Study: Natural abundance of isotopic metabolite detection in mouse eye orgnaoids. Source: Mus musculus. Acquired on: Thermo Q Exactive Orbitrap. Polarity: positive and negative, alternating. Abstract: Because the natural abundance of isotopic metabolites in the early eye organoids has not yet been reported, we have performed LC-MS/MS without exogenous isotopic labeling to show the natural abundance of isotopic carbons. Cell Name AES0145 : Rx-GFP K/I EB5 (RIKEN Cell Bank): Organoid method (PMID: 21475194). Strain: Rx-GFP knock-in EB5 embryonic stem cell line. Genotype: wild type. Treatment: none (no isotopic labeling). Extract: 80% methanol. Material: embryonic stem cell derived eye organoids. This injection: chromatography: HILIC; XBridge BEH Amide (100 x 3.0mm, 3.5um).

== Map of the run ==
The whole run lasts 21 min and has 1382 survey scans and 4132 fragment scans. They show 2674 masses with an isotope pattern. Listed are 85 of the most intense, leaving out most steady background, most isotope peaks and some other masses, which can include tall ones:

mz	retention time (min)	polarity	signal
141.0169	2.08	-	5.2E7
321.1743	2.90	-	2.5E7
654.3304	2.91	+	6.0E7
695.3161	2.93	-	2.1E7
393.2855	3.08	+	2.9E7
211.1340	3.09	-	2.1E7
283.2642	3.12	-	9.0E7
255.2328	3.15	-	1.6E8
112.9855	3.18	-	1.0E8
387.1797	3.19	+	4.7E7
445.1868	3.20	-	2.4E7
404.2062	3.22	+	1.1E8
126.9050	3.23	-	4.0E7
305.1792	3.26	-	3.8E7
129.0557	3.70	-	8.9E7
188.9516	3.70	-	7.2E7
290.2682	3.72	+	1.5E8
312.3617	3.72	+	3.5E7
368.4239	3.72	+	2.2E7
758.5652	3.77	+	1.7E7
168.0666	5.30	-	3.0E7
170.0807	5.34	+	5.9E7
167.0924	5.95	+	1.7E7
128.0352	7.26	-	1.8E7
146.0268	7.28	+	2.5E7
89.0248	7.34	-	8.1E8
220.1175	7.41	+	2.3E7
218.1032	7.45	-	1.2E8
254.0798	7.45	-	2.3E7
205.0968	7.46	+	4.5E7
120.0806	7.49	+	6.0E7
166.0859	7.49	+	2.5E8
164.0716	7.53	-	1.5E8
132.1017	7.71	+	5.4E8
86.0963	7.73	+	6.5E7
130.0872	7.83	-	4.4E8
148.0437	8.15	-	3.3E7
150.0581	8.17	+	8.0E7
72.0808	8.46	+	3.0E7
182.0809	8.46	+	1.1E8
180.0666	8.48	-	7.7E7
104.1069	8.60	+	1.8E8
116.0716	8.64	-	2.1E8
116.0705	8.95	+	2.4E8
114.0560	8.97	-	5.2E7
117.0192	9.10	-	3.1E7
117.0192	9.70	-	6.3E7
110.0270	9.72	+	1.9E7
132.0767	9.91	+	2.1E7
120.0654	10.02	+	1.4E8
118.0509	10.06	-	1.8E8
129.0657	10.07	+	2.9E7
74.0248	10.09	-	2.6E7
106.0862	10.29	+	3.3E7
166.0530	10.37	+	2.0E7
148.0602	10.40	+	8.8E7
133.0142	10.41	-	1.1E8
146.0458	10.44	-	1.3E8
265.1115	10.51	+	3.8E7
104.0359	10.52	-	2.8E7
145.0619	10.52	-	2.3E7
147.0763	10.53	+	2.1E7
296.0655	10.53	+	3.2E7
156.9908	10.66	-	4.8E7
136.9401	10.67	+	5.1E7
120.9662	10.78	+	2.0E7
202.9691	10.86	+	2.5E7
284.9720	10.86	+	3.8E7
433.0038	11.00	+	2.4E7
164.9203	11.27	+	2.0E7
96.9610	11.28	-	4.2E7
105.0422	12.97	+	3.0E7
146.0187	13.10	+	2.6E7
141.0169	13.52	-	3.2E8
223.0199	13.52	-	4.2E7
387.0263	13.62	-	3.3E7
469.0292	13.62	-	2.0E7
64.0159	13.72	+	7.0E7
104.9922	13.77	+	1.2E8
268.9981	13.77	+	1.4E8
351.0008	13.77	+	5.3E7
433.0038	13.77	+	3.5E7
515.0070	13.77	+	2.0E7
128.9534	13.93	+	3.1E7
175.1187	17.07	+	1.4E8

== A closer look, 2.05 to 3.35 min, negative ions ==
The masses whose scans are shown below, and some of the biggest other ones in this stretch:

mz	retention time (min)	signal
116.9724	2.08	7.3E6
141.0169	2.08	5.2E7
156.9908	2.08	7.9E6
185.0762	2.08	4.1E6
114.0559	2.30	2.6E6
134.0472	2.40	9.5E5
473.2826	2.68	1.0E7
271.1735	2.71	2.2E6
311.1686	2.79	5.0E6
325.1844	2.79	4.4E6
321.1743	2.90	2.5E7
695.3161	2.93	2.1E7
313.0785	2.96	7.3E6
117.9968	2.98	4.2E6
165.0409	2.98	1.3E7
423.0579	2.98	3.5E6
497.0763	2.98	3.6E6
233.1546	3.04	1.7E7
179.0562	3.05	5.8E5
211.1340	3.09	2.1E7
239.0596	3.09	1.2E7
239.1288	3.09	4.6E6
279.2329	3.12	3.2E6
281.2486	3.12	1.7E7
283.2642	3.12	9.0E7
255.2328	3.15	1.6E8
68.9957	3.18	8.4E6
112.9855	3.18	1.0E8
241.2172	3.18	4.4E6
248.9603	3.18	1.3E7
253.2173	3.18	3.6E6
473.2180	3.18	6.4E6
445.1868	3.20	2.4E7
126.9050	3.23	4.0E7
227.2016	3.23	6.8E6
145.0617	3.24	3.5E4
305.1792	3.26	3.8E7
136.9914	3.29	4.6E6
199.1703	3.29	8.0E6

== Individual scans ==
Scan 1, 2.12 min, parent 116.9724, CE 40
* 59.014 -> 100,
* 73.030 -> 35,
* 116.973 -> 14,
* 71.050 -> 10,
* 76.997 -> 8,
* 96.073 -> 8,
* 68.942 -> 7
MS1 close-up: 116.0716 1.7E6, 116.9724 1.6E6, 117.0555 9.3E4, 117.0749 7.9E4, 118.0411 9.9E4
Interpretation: Formula: undetermined. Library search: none.

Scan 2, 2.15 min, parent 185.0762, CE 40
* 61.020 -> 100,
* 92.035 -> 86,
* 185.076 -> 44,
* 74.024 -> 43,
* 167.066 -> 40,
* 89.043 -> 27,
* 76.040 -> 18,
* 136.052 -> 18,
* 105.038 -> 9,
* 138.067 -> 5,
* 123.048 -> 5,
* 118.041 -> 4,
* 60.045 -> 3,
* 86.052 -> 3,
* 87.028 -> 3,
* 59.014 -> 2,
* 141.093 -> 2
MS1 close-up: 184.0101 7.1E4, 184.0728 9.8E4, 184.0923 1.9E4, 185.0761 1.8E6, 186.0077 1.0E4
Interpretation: Possibly a dimer of the ion at 92.035. Losses from the precursor: H2O to 167.066. Formula: undetermined. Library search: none.

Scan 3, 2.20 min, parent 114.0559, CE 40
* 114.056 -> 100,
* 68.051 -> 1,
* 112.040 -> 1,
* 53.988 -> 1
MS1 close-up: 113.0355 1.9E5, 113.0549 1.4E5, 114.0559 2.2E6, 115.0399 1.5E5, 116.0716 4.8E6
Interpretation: The ion is C5H8NO2-.

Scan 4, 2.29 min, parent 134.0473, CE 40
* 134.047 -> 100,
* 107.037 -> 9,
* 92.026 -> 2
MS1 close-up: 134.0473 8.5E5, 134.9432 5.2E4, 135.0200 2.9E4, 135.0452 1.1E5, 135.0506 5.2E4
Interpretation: The ion is C5H4N5-. (p = 1.00).
Peak formulas, by exact mass: m/z 134.047 C5H4N5- precursor; m/z 107.037 C4H3N4-; m/z 92.026 C4H2N3-

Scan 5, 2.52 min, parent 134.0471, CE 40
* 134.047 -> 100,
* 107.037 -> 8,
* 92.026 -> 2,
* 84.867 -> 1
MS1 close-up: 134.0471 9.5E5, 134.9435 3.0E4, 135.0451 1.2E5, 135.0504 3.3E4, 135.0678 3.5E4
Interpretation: The ion is C5H4N5-. (p = 1.00).
Peak formulas, by exact mass: m/z 134.047 C5H4N5- precursor; m/z 107.037 C4H3N4-; m/z 92.026 C4H2N3-

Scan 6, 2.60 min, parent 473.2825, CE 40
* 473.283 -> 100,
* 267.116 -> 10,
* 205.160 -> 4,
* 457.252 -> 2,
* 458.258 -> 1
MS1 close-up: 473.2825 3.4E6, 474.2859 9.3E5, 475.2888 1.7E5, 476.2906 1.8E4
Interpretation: The ion is C28H42O4P-. (p = 0.98).
Peak formulas, by exact mass: m/z 473.283 C28H42O4P- precursor; m/z 457.252 C27H38O4P-; m/z 267.116 C14H20O3P-; m/z 205.160 C14H21O-

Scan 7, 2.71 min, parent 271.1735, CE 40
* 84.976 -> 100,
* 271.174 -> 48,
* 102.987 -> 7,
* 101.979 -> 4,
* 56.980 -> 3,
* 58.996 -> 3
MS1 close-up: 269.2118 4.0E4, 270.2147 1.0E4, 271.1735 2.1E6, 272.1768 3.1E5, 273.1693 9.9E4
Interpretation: Tentative composition C15H27O2S-. (p = 0.85).
Peak formulas, by exact mass: m/z 271.174 C15H27O2S- precursor; m/z 102.987 C3H3O2S-; m/z 84.976 C3HOS-

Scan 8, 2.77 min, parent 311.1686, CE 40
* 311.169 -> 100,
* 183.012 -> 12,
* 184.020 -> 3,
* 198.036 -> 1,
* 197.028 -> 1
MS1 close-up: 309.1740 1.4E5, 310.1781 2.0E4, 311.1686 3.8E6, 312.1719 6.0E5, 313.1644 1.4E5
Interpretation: Ion C17H27O3S-, likely [M-H]- of C17H28O3S; structure open. (p = 0.99).
Peak formulas, by exact mass: m/z 311.169 C17H27O3S- precursor; m/z 197.028 C9H9O3S-; m/z 184.020 C8H8O3S-•; m/z 183.012 C8H7O3S-
Candidates for C17H28O3S [M-H]-, with the chance of each: 4-undecan-3-ylbenzenesulfonic acid, CCCCCCCCC(CC)c1ccc(S(=O)(=O)O)cc1, p=0.13; 4-undecan-6-ylbenzenesulfonic acid, CCCCCC(CCCCC)c1ccc(S(=O)(=O)O)cc1, p=0.11; C11-LAS, CCCCCCC(CCCC)c1ccc(S(=O)(=O)O)cc1, p=0.07; 4-undecan-2-ylbenzenesulfonic acid, CCCCCCCCCC(C)c1ccc(S(=O)(=O)O)cc1, p=0.07; other, p=0.62

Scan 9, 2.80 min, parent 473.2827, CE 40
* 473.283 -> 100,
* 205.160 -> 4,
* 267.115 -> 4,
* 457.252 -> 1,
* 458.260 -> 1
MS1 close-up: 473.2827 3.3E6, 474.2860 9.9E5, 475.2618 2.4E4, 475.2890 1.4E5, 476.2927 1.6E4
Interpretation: The ion is C28H42O4P-. (p = 0.98).
Peak formulas, by exact mass: m/z 473.283 C28H42O4P- precursor; m/z 458.260 C27H39O4P-•; m/z 457.252 C27H38O4P-; m/z 267.115 C14H20O3P-; m/z 205.160 C14H21O-

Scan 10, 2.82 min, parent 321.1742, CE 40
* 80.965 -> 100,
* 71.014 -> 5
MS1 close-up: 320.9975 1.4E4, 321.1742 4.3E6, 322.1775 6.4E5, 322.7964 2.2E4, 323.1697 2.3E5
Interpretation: Ion C15H29O5S-, likely [M-H]- of C15H30O5S; structure open. (p = 1.00). Class: Fatty Acyls.
Peak formulas, by exact mass: m/z 80.965 HO3S-; m/z 71.014 C3H3O2-
Candidates for C15H30O5S [M-H]-, with the chance of each: 3-dodecoxy-3-oxopropane-1-sulfonic acid, CCCCCCCCCCCCOC(=O)CCS(=O)(=O)O, p=0.48; other, p=0.52

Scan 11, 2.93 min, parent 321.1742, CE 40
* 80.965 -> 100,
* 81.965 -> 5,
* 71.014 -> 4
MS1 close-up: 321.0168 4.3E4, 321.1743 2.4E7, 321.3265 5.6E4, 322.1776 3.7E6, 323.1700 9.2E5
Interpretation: Ion C15H29O5S-, likely [M-H]- of C15H30O5S; structure open. (p = 1.00). Class: Fatty Acyls.
Peak formulas, by exact mass: m/z 80.965 HO3S-
Candidates for C15H30O5S [M-H]-, with the chance of each: 3-dodecoxy-3-oxopropane-1-sulfonic acid, CCCCCCCCCCCCOC(=O)CCS(=O)(=O)O, p=0.48; other, p=0.52

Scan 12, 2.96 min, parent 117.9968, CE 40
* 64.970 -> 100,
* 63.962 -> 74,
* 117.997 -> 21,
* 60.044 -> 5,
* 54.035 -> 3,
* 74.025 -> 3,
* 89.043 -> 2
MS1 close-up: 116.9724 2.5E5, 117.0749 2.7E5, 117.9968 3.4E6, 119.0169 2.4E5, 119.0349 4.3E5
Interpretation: Ion C3H4NO2S-, likely [M-H]- of C3H5NO2S; structure open. (p = 0.96).
Peak formulas, by exact mass: m/z 117.997 C3H4NO2S- precursor; m/z 64.970 HO2S-

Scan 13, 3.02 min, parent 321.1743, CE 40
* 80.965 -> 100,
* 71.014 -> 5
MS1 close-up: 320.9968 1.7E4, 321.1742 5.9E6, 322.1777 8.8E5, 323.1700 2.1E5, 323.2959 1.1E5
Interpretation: Ion C15H29O5S-, likely [M-H]- of C15H30O5S; structure open. (p = 1.00). Class: Fatty Acyls.
Peak formulas, by exact mass: m/z 80.965 HO3S-; m/z 71.014 C3H3O2-
Candidates for C15H30O5S [M-H]-, with the chance of each: 3-dodecoxy-3-oxopropane-1-sulfonic acid, CCCCCCCCCCCCOC(=O)CCS(=O)(=O)O, p=0.48; other, p=0.52

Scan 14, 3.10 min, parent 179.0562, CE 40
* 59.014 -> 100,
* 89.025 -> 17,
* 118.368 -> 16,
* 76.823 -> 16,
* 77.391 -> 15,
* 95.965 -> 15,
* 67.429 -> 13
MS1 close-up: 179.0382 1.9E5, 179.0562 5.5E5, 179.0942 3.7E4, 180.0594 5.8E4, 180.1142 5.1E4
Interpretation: The ion is C6H11O6-. (p = 1.00). Class: Organooxygen compounds.
Peak formulas, by exact mass: m/z 89.025 C3H5O3-; m/z 59.014 C2H3O2-

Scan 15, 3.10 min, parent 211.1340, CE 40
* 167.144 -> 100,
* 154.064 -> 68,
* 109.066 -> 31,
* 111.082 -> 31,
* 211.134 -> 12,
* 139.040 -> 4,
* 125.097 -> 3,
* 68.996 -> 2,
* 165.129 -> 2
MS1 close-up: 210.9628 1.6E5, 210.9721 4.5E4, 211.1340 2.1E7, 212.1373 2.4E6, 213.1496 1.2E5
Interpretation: Ion C12H19O3-, likely [M-H]- of C12H20O3; structure open. (p = 0.99).
Peak formulas, by exact mass: m/z 211.134 C12H19O3- precursor; m/z 167.144 C11H19O-; m/z 154.064 C8H10O3-•; m/z 111.082 C7H11O-; m/z 109.066 C7H9O-
Candidates for C12H20O3 [M-H]-, with the chance of each: 2-tert-butyl-5,5-dimethyl-4-oxohex-2-enoic acid, CC(C)(C)C(=O)C=C(C(=O)O)C(C)(C)C, p=0.06; 3,3-bis(2-methylpropyl)oxolane-2,5-dione, CC(C)CC1(CC(C)C)CC(=O)OC1=O, p=0.06; 3,5-ditert-butyl-5-hydroxyfuran-2-one, CC(C)(C)C1=CC(O)(C(C)(C)C)OC1=O, p=0.06; 3,4-ditert-butyloxolane-2,5-dione, CC(C)(C)C1C(=O)OC(=O)C1C(C)(C)C, p=0.03; other, p=0.79

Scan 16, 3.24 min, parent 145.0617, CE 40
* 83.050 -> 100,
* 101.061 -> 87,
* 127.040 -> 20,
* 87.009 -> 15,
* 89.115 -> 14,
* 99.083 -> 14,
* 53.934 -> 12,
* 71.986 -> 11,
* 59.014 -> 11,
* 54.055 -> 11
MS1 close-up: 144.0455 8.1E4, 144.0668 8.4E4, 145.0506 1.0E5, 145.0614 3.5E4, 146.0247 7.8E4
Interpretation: Ion C5H9N2O3-, likely [M-H]- of C5H10N2O3; structure open. The spectrum may be mixed.

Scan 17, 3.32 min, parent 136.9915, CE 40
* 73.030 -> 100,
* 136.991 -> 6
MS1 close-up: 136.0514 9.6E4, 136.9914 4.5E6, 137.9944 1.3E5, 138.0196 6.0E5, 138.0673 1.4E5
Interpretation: The ion is C3H5O4S-. (p = 0.95).
Peak formulas, by exact mass: m/z 136.991 C3H5O4S- precursor; m/z 73.030 C3H5O2-

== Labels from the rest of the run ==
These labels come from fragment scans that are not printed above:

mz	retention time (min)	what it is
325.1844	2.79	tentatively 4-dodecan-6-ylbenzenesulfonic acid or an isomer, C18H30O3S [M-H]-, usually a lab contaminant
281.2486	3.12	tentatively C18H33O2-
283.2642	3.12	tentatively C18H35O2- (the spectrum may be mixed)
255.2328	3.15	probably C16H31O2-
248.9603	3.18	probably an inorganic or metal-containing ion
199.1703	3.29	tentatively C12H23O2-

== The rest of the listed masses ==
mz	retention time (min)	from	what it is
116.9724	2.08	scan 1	unassigned
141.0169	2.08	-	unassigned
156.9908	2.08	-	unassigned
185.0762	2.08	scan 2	unassigned
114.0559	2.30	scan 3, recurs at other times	probably C5H8NO2- (perhaps background, or a peak's tail)
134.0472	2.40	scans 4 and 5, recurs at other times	C5H4N5- (perhaps background, or a peak's tail)
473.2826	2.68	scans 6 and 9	C28H42O4P-
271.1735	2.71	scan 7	tentatively C15H27O2S-
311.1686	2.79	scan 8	probably C17H28O3S [M-H]-
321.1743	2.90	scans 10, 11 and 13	probably C15H30O5S [M-H]-
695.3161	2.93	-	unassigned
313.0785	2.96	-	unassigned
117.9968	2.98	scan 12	probably C3H5NO2S [M-H]-
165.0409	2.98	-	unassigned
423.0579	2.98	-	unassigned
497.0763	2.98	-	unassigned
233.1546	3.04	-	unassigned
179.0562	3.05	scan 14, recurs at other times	C6H11O6- (perhaps background, or a peak's tail)
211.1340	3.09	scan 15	probably C12H20O3 [M-H]-
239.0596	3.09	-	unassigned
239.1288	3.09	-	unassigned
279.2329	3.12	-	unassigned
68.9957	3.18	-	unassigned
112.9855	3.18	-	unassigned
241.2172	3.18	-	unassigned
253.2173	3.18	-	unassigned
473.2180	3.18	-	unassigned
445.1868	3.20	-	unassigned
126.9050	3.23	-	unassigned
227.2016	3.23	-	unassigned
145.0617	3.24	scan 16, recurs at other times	probably C5H10N2O3 [M-H]- (the spectrum may be mixed) (perhaps background, or a peak's tail)
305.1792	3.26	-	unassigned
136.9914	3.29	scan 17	C3H5O4S-